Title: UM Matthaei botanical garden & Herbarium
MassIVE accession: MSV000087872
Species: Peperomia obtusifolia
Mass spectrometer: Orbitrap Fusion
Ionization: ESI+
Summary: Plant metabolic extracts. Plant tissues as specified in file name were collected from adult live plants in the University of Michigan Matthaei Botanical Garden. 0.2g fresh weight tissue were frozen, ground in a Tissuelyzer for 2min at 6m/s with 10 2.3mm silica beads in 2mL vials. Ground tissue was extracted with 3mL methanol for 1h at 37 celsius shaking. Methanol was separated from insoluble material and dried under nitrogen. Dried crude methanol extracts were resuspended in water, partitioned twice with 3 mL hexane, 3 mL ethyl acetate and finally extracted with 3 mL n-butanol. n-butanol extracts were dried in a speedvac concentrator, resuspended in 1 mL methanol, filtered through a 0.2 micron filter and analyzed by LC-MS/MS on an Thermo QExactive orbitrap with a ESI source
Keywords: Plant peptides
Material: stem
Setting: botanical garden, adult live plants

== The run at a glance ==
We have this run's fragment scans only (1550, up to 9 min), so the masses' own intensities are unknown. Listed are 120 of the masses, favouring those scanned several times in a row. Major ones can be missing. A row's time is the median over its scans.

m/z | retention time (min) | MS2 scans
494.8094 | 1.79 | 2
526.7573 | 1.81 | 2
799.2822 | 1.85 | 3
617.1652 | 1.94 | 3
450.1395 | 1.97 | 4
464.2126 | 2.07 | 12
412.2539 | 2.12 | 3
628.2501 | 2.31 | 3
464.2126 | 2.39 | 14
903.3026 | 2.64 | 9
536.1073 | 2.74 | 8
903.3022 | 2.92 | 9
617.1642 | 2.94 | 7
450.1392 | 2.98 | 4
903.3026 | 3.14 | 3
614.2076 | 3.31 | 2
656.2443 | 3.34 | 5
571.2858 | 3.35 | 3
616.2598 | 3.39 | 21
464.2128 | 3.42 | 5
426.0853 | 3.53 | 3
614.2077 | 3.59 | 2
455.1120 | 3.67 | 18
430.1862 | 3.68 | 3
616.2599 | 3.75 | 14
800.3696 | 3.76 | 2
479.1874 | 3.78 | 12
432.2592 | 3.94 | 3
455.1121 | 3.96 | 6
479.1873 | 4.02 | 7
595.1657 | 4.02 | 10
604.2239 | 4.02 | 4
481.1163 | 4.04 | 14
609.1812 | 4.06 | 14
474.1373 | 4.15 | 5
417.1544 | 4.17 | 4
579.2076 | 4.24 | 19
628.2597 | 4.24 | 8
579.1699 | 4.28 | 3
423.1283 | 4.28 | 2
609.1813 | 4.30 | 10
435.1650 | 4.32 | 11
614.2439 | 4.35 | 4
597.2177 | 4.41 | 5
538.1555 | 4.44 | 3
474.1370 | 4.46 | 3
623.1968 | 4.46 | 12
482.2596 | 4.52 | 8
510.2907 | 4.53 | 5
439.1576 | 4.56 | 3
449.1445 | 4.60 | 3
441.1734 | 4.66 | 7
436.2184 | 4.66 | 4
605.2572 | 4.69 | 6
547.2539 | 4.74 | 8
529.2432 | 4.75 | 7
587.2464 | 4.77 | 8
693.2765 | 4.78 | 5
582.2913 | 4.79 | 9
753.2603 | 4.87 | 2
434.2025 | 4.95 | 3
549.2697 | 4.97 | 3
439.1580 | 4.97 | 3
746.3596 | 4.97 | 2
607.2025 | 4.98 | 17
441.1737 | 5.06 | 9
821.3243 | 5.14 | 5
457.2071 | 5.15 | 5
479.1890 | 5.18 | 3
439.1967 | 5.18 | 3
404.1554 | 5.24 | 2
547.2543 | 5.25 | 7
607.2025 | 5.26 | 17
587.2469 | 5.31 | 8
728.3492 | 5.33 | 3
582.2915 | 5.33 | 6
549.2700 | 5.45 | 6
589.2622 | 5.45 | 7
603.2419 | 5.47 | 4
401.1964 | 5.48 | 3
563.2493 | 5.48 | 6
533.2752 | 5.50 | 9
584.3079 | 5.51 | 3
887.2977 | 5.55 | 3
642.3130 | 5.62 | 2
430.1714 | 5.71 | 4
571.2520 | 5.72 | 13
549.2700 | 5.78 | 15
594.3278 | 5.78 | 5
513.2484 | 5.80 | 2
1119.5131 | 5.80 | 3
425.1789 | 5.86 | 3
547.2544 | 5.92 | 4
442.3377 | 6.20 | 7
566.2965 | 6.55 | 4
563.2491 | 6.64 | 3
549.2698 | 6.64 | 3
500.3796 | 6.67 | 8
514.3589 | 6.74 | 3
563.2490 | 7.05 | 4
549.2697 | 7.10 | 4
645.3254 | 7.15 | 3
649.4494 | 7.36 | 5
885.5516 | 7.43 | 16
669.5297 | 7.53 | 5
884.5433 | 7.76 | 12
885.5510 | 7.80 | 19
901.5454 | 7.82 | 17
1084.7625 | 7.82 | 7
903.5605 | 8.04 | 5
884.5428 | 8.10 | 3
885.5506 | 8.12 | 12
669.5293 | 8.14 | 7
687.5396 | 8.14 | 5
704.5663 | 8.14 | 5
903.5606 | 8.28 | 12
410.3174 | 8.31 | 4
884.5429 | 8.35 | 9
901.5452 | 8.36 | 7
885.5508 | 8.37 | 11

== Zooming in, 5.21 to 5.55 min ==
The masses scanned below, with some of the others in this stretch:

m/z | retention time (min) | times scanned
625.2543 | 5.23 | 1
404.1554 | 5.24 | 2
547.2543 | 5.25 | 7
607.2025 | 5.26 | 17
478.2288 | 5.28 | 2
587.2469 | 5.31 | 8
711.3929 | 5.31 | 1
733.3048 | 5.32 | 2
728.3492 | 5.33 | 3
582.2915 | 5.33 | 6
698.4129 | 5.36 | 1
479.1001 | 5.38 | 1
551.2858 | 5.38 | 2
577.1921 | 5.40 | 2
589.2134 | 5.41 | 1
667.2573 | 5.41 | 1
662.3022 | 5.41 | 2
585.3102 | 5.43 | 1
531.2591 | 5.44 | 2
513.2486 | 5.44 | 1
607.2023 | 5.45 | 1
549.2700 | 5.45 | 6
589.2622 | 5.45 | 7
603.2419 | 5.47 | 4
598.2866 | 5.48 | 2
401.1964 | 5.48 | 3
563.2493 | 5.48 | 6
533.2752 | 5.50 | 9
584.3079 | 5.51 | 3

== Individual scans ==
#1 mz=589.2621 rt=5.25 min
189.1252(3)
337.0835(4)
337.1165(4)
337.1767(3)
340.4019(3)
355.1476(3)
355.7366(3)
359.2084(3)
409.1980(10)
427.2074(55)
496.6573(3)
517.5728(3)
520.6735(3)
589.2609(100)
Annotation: Ion formula C29H42NaO11+; adduct and structure open.
Assigned peaks:
189.1252 C11H18NaO+
337.1767 C20H26NaO3+
359.2084 C18H31O7+
409.1980 C23H30NaO5+
427.2074 C23H32NaO6+
589.2609 precursor

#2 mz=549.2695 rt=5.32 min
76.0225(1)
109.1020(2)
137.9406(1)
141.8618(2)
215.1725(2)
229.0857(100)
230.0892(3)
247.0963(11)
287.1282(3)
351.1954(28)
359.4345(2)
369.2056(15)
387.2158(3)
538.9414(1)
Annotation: Ion formula C29H41O10+; adduct and structure open.
Assigned peaks:
229.0857 C14H13O3+
247.0963 C14H15O4+
351.1954 C23H27O3+
369.2056 C23H29O4+

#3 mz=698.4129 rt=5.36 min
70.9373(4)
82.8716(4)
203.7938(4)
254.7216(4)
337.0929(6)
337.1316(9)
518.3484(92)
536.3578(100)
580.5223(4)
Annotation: Ion formula probably C36H60NO12+.
Assigned peaks:
337.0929 C16H17O8+
518.3484 C30H48NO6+
536.3578 C30H50NO7+

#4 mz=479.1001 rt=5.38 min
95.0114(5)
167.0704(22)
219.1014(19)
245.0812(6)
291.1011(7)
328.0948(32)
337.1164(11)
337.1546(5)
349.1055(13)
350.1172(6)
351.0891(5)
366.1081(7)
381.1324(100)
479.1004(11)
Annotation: Tentative formulas, best first: C16H24N4O9PS+, score 0.08.

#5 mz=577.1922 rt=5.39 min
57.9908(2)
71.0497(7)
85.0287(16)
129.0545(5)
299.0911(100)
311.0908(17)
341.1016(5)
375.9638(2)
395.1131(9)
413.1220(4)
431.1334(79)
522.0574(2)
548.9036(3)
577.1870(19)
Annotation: Likely formula C28H32O13 ([M+H]+, ion C28H33O13+). Likely class: Flavonoids.
Assigned peaks:
71.0497 C4H7O+
85.0287 C4H5O2+
129.0545 C6H9O3+
299.0911 C17H15O5+
311.0908 C18H15O5+
341.1016 C19H17O6+
395.1131 C22H19O7+
413.1220 C22H21O8+
431.1334 C22H23O9+
577.1870 precursor

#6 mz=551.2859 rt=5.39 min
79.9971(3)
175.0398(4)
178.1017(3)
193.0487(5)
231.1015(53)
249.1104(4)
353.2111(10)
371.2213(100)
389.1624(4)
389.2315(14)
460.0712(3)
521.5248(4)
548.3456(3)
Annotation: Ion formula C29H43O10+; adduct and structure open.
Assigned peaks:
175.0398 C10H7O3+
193.0487 C10H9O4+
231.1015 C14H15O3+
353.2111 C23H29O3+
371.2213 C23H31O4+
389.2315 C23H33O5+

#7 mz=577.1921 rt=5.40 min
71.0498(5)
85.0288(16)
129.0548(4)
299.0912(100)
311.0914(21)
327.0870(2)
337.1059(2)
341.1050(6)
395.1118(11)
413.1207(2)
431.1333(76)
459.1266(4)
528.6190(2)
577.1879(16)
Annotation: Ion formula C28H33O13+; adduct and structure open. Likely class: Flavonoids.
Assigned peaks:
71.0498 C4H7O+
85.0288 C4H5O2+
299.0912 C17H15O5+
311.0914 C18H15O5+
395.1118 C22H19O7+
431.1333 C22H23O9+
577.1879 precursor

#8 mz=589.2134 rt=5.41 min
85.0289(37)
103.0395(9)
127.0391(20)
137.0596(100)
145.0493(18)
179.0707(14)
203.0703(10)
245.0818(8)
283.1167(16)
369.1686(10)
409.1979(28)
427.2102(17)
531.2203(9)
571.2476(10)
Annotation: Ion formula probably C26H37O15+.
Assigned peaks:
85.0289 C4H5O2+
103.0395 C4H7O3+
127.0391 C6H7O3+
137.0596 C8H9O2+
145.0493 C6H9O4+
179.0707 C10H11O3+
203.0703 C12H11O3+
245.0818 C14H13O4+
283.1167 C14H19O6+

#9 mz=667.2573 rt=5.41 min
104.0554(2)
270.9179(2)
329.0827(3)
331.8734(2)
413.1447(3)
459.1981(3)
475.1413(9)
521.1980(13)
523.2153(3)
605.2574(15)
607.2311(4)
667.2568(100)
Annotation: Likely formula C30H44O15 ([M+Na]+, ion C30H44NaO15+). This ion alone may not settle the call.
Assigned peaks:
329.0827 C21H13O4+
413.1447 C19H25O10+
459.1981 C23H32NaO8+
475.1413 C18H28NaO13+
521.1980 C24H34NaO11+
605.2574 C29H42NaO12+ (loss of CH2O3)
667.2568 precursor

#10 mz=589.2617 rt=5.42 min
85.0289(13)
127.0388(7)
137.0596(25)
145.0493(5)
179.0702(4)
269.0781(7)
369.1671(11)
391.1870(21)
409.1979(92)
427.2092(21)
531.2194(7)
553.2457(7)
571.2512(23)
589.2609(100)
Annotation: Likely formula C29H42O11 ([M+Na]+, ion C29H42NaO11+).
Assigned peaks:
85.0289 C4H5O2+
127.0388 C6H7O3+
137.0596 C8H9O2+
145.0493 C6H9O4+
179.0702 C10H11O3+
269.0781 C14H14NaO4+
369.1671 C20H26NaO5+
391.1870 C23H28NaO4+
409.1979 C23H30NaO5+
427.2092 C23H32NaO6+
531.2194 C26H36NaO10+ (loss of C3H6O)
571.2512 C29H40NaO10+ (loss of H2O)
589.2609 precursor

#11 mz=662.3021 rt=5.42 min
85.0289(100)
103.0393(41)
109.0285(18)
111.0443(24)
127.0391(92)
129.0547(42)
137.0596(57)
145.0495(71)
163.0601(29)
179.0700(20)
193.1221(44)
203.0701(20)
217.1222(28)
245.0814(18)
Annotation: Appears at about the same time as scan 9, and together they fit one molecule, C30H44O15, as [M+Na]+ there and [M+NH4]+ here. That would make the ion C30H48NO15+.
Assigned peaks:
85.0289 C4H5O2+
103.0393 C4H7O3+
109.0285 C6H5O2+
111.0443 C6H7O2+
127.0391 C6H7O3+
129.0547 C6H9O3+
137.0596 C8H9O2+
145.0495 C6H9O4+
163.0601 C6H11O5+
179.0700 C10H11O3+
193.1221 C12H17O2+
203.0701 C12H11O3+
217.1222 C14H17O2+
245.0814 C14H13O4+

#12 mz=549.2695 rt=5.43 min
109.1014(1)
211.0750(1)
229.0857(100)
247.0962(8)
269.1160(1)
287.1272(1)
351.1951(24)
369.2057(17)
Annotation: Ion formula C29H41O10+; adduct and structure open.
Assigned peaks:
229.0857 C14H13O3+
247.0962 C14H15O4+
351.1951 C23H27O3+
369.2057 C23H29O4+

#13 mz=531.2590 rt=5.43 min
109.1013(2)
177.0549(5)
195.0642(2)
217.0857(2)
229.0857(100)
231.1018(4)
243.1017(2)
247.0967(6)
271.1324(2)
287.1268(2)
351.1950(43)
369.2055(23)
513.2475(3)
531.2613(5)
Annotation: Ion formula C29H39O9+; adduct and structure open. This ion alone may not settle the call.
Assigned peaks:
177.0549 C10H9O3+
229.0857 C14H13O3+
247.0967 C14H15O4+
351.1950 C23H27O3+
369.2055 C23H29O4+
531.2613 precursor

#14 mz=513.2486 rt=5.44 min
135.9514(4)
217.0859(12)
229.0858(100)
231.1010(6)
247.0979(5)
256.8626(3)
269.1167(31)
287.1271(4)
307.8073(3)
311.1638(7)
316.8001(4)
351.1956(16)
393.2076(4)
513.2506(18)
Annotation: Ion formula C29H37O8+; adduct and structure open.
Assigned peaks:
217.0859 C13H13O3+
229.0858 C14H13O3+
231.1010 C14H15O3+
247.0979 C14H15O4+
269.1167 C17H17O3+
287.1271 C17H19O4+
311.1638 C20H23O3+
351.1956 C23H27O3+
393.2076 C25H29O4+
513.2506 precursor

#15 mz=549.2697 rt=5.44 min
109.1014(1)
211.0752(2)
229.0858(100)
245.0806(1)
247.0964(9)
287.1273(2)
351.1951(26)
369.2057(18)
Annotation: Ion formula C29H41O10+; adduct and structure open.
Assigned peaks:
229.0858 C14H13O3+
247.0964 C14H15O4+
351.1951 C23H27O3+
369.2057 C23H29O4+

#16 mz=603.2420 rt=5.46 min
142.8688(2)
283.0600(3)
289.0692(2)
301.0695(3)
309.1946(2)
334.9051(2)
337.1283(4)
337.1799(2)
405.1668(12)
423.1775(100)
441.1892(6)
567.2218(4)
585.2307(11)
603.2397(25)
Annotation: Likely formula C29H40O12 ([M+Na]+, ion C29H40NaO12+).
Assigned peaks:
405.1668 C23H26NaO5+
423.1775 C23H28NaO6+
441.1892 C23H30NaO7+
585.2307 C29H38NaO11+ (loss of H2O)
603.2397 precursor

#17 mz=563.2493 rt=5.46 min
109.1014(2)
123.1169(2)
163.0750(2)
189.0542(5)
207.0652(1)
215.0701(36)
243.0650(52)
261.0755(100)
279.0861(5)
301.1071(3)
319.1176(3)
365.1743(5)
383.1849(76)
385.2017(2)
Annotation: Ion formula probably C29H39O11+.
Assigned peaks:
189.0542 C11H9O3+
215.0701 C13H11O3+
243.0650 C14H11O4+
261.0755 C14H13O5+
279.0861 C14H15O6+
365.1743 C23H25O4+
383.1849 C23H27O5+

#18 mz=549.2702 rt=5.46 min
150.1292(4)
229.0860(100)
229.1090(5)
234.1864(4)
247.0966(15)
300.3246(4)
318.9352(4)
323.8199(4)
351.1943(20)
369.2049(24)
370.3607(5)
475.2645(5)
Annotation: Ion formula C29H41O10+; adduct and structure open.
Assigned peaks:
229.0860 C14H13O3+
247.0966 C14H15O4+
351.1943 C23H27O3+
369.2049 C23H29O4+

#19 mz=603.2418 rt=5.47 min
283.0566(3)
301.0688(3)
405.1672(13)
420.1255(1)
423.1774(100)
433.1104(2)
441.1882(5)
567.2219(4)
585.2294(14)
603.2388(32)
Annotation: Likely formula C29H40O12 ([M+Na]+, ion C29H40NaO12+).
Assigned peaks:
405.1672 C23H26NaO5+
423.1774 C23H28NaO6+
441.1882 C23H30NaO7+
585.2294 C29H38NaO11+ (loss of H2O)
603.2388 precursor

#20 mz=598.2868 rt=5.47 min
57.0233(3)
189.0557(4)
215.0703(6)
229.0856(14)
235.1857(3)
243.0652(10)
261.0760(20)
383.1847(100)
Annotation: Comes out with scan 16, and together they fit one molecule, C29H40O12, as [M+Na]+ there and [M+NH4]+ here. That would make the ion C29H44NO12+.

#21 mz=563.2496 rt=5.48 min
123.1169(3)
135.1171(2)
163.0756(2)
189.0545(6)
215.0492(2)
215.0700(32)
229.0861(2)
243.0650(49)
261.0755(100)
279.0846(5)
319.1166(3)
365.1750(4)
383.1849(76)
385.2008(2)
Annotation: Ion formula probably C29H39O11+.
Assigned peaks:
189.0545 C11H9O3+
215.0700 C13H11O3+
243.0650 C14H11O4+
261.0755 C14H13O5+
365.1750 C23H25O4+
383.1849 C23H27O5+

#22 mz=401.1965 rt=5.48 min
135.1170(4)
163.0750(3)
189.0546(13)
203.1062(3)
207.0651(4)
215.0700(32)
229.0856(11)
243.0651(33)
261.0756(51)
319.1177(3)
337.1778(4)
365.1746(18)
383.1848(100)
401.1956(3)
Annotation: Ion formula C23H29O6+; adduct and structure open.
Assigned peaks:
135.1170 C10H15+
189.0546 C11H9O3+
207.0651 C11H11O4+
215.0700 C13H11O3+
229.0856 C14H13O3+
243.0651 C14H11O4+
261.0756 C14H13O5+
365.1746 C23H25O4+ (loss of 2 H2O)
383.1848 C23H27O5+ (loss of H2O)
401.1956 precursor

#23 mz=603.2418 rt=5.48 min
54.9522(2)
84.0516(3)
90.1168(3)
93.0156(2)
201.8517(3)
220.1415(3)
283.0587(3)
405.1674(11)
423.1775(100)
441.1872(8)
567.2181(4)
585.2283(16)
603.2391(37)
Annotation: Likely formula C29H40O12 ([M+Na]+, ion C29H40NaO12+).
Assigned peaks:
405.1674 C23H26NaO5+
423.1775 C23H28NaO6+
441.1872 C23H30NaO7+
585.2283 C29H38NaO11+ (loss of H2O)
603.2391 precursor

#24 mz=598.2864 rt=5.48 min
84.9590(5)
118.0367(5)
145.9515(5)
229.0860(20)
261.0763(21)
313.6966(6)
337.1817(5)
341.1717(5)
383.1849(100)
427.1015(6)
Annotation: Appears at about the same time as scan 16, and together they fit one molecule, C29H40O12, as [M+Na]+ there and [M+NH4]+ here. So this ion is probably C29H44NO12+.

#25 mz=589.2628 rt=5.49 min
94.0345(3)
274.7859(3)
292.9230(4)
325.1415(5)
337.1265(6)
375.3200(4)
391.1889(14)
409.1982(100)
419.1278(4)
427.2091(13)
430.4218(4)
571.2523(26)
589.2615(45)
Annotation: Likely formula C29H42O11 ([M+Na]+, ion C29H42NaO11+).
Assigned peaks:
325.1415 C18H22NaO4+
337.1265 C15H22NaO7+
391.1889 C23H28NaO4+
409.1982 C23H30NaO5+
427.2091 C23H32NaO6+
571.2523 C29H40NaO10+ (loss of H2O)
589.2615 precursor

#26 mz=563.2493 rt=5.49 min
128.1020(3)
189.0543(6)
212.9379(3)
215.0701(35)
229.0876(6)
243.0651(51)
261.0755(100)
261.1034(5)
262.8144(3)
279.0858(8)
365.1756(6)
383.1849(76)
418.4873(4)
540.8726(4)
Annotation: Ion formula probably C29H39O11+.
Assigned peaks:
189.0543 C11H9O3+
215.0701 C13H11O3+
243.0651 C14H11O4+
261.0755 C14H13O5+
279.0858 C14H15O6+
365.1756 C23H25O4+
383.1849 C23H27O5+

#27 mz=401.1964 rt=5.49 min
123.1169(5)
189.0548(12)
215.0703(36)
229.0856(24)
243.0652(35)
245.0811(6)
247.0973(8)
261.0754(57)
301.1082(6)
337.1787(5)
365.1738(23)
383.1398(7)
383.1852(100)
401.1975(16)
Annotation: Ion formula C23H29O6+; adduct and structure open.
Assigned peaks:
123.1169 C9H15+
189.0548 C11H9O3+
215.0703 C13H11O3+
229.0856 C14H13O3+
243.0652 C14H11O4+
245.0811 C14H13O4+
247.0973 C14H15O4+
261.0754 C14H13O5+
301.1082 C17H17O5+
337.1787 C22H25O3+ (loss of CH2O2 + H2O)
365.1738 C23H25O4+ (loss of 2 H2O)
383.1852 C23H27O5+ (loss of H2O)
401.1975 precursor

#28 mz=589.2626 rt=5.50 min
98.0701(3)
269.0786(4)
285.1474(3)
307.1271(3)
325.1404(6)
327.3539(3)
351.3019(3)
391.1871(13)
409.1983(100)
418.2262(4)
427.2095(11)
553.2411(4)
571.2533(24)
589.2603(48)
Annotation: Likely formula C29H42O11 ([M+Na]+, ion C29H42NaO11+).
Assigned peaks:
269.0786 C14H14NaO4+
325.1404 C18H22NaO4+
391.1871 C23H28NaO4+
409.1983 C23H30NaO5+
427.2095 C23H32NaO6+
571.2533 C29H40NaO10+ (loss of H2O)
589.2603 precursor

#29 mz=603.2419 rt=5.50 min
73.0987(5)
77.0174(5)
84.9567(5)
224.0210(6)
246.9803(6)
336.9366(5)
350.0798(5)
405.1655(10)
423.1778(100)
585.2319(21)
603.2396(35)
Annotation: Likely formula C29H40O12 ([M+Na]+, ion C29H40NaO12+).
Assigned peaks:
405.1655 C23H26NaO5+
423.1778 C23H28NaO6+
585.2319 C29H38NaO11+ (loss of H2O)
603.2396 precursor

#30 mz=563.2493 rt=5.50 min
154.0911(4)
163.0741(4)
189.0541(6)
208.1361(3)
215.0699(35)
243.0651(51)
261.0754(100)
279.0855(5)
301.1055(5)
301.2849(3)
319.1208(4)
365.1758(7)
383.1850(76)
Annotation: Ion formula probably C29H39O11+.
Assigned peaks:
189.0541 C11H9O3+
215.0699 C13H11O3+
243.0651 C14H11O4+
261.0754 C14H13O5+
279.0855 C14H15O6+
365.1758 C23H25O4+
383.1850 C23H27O5+

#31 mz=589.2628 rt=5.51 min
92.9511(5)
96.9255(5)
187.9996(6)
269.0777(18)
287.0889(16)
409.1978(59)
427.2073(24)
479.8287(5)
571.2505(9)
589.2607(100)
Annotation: Likely formula C29H42O11 ([M+Na]+, ion C29H42NaO11+).
Assigned peaks:
269.0777 C14H14NaO4+
287.0889 C14H16NaO5+
409.1978 C23H30NaO5+
427.2073 C23H32NaO6+
571.2505 C29H40NaO10+ (loss of H2O)
589.2607 precursor

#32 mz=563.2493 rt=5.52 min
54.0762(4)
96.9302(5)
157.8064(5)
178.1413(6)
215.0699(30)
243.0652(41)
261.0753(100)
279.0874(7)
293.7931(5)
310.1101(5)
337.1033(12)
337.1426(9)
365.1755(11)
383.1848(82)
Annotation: Ion formula probably C29H39O11+.
Assigned peaks:
215.0699 C13H11O3+
243.0652 C14H11O4+
261.0753 C14H13O5+
279.0874 C14H15O6+
337.1426 C21H21O4+
365.1755 C23H25O4+
383.1848 C23H27O5+

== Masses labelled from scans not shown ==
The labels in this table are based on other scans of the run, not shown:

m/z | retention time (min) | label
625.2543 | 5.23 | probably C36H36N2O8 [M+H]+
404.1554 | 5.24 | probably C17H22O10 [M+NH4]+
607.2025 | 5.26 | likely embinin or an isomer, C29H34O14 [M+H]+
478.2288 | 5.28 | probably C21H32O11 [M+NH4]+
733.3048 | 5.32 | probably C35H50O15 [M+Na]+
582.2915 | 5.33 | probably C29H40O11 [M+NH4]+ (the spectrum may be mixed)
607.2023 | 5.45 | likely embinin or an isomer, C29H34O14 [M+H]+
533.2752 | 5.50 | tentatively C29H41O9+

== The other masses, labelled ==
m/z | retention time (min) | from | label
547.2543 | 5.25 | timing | probably [M+H-H2O]+ of the molecule that gives 582.2915 (C29H40O11)
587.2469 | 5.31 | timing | probably [M+Na]+ of the molecule that gives 582.2915 (C29H40O11)
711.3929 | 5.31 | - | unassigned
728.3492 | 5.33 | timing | probably [M+NH4]+ of the molecule that gives 733.3048 (C35H50O15)
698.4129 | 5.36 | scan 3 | tentatively C36H60NO12+
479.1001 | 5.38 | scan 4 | unassigned
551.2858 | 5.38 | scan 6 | C29H43O10+
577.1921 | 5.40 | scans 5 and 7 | probably C28H32O13 [M+H]+
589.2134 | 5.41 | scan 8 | tentatively C26H37O15+
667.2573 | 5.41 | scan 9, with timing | probably [M+Na]+ of the molecule that gives 662.3022 (C30H44O15)
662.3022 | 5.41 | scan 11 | probably C30H44O15 [M+NH4]+
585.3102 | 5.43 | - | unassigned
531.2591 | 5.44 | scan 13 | probably C29H39O9+
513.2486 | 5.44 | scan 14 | C29H37O8+
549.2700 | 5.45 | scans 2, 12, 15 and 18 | C29H41O10+
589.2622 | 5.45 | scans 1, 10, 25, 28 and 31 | probably C29H42O11 [M+Na]+
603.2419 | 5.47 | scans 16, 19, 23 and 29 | probably C29H40O12 [M+Na]+
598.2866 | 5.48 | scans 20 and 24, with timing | probably [M+NH4]+ of the molecule that gives 603.2419 (C29H40O12)
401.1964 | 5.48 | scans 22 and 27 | C23H29O6+
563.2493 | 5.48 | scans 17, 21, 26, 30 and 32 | tentatively C29H39O11+
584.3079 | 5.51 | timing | probably [M+NH4]+ of the molecule that gives 589.2622 (C29H42O11)

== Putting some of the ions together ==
- At 5.32 min, 2 masses probably come from one molecule, C35H50O15: 733.3048 [M+Na]+ and 728.3492 [M+NH4]+.
- At 5.33 min, 3 masses probably come from one molecule, C29H40O11: 582.2915 [M+NH4]+, 587.2469 [M+Na]+ and 547.2543 [M+H-H2O]+.
- At 5.41 min, 2 masses probably come from one molecule, C30H44O15: 662.3022 [M+NH4]+ and 667.2573 [M+Na]+.
- At 5.45 min, 2 masses probably come from one molecule, C29H42O11: 589.2622 [M+Na]+ and 584.3079 [M+NH4]+.
- At 5.47 min, 2 masses probably come from one molecule, C29H40O12: 603.2419 [M+Na]+ and 598.2866 [M+NH4]+.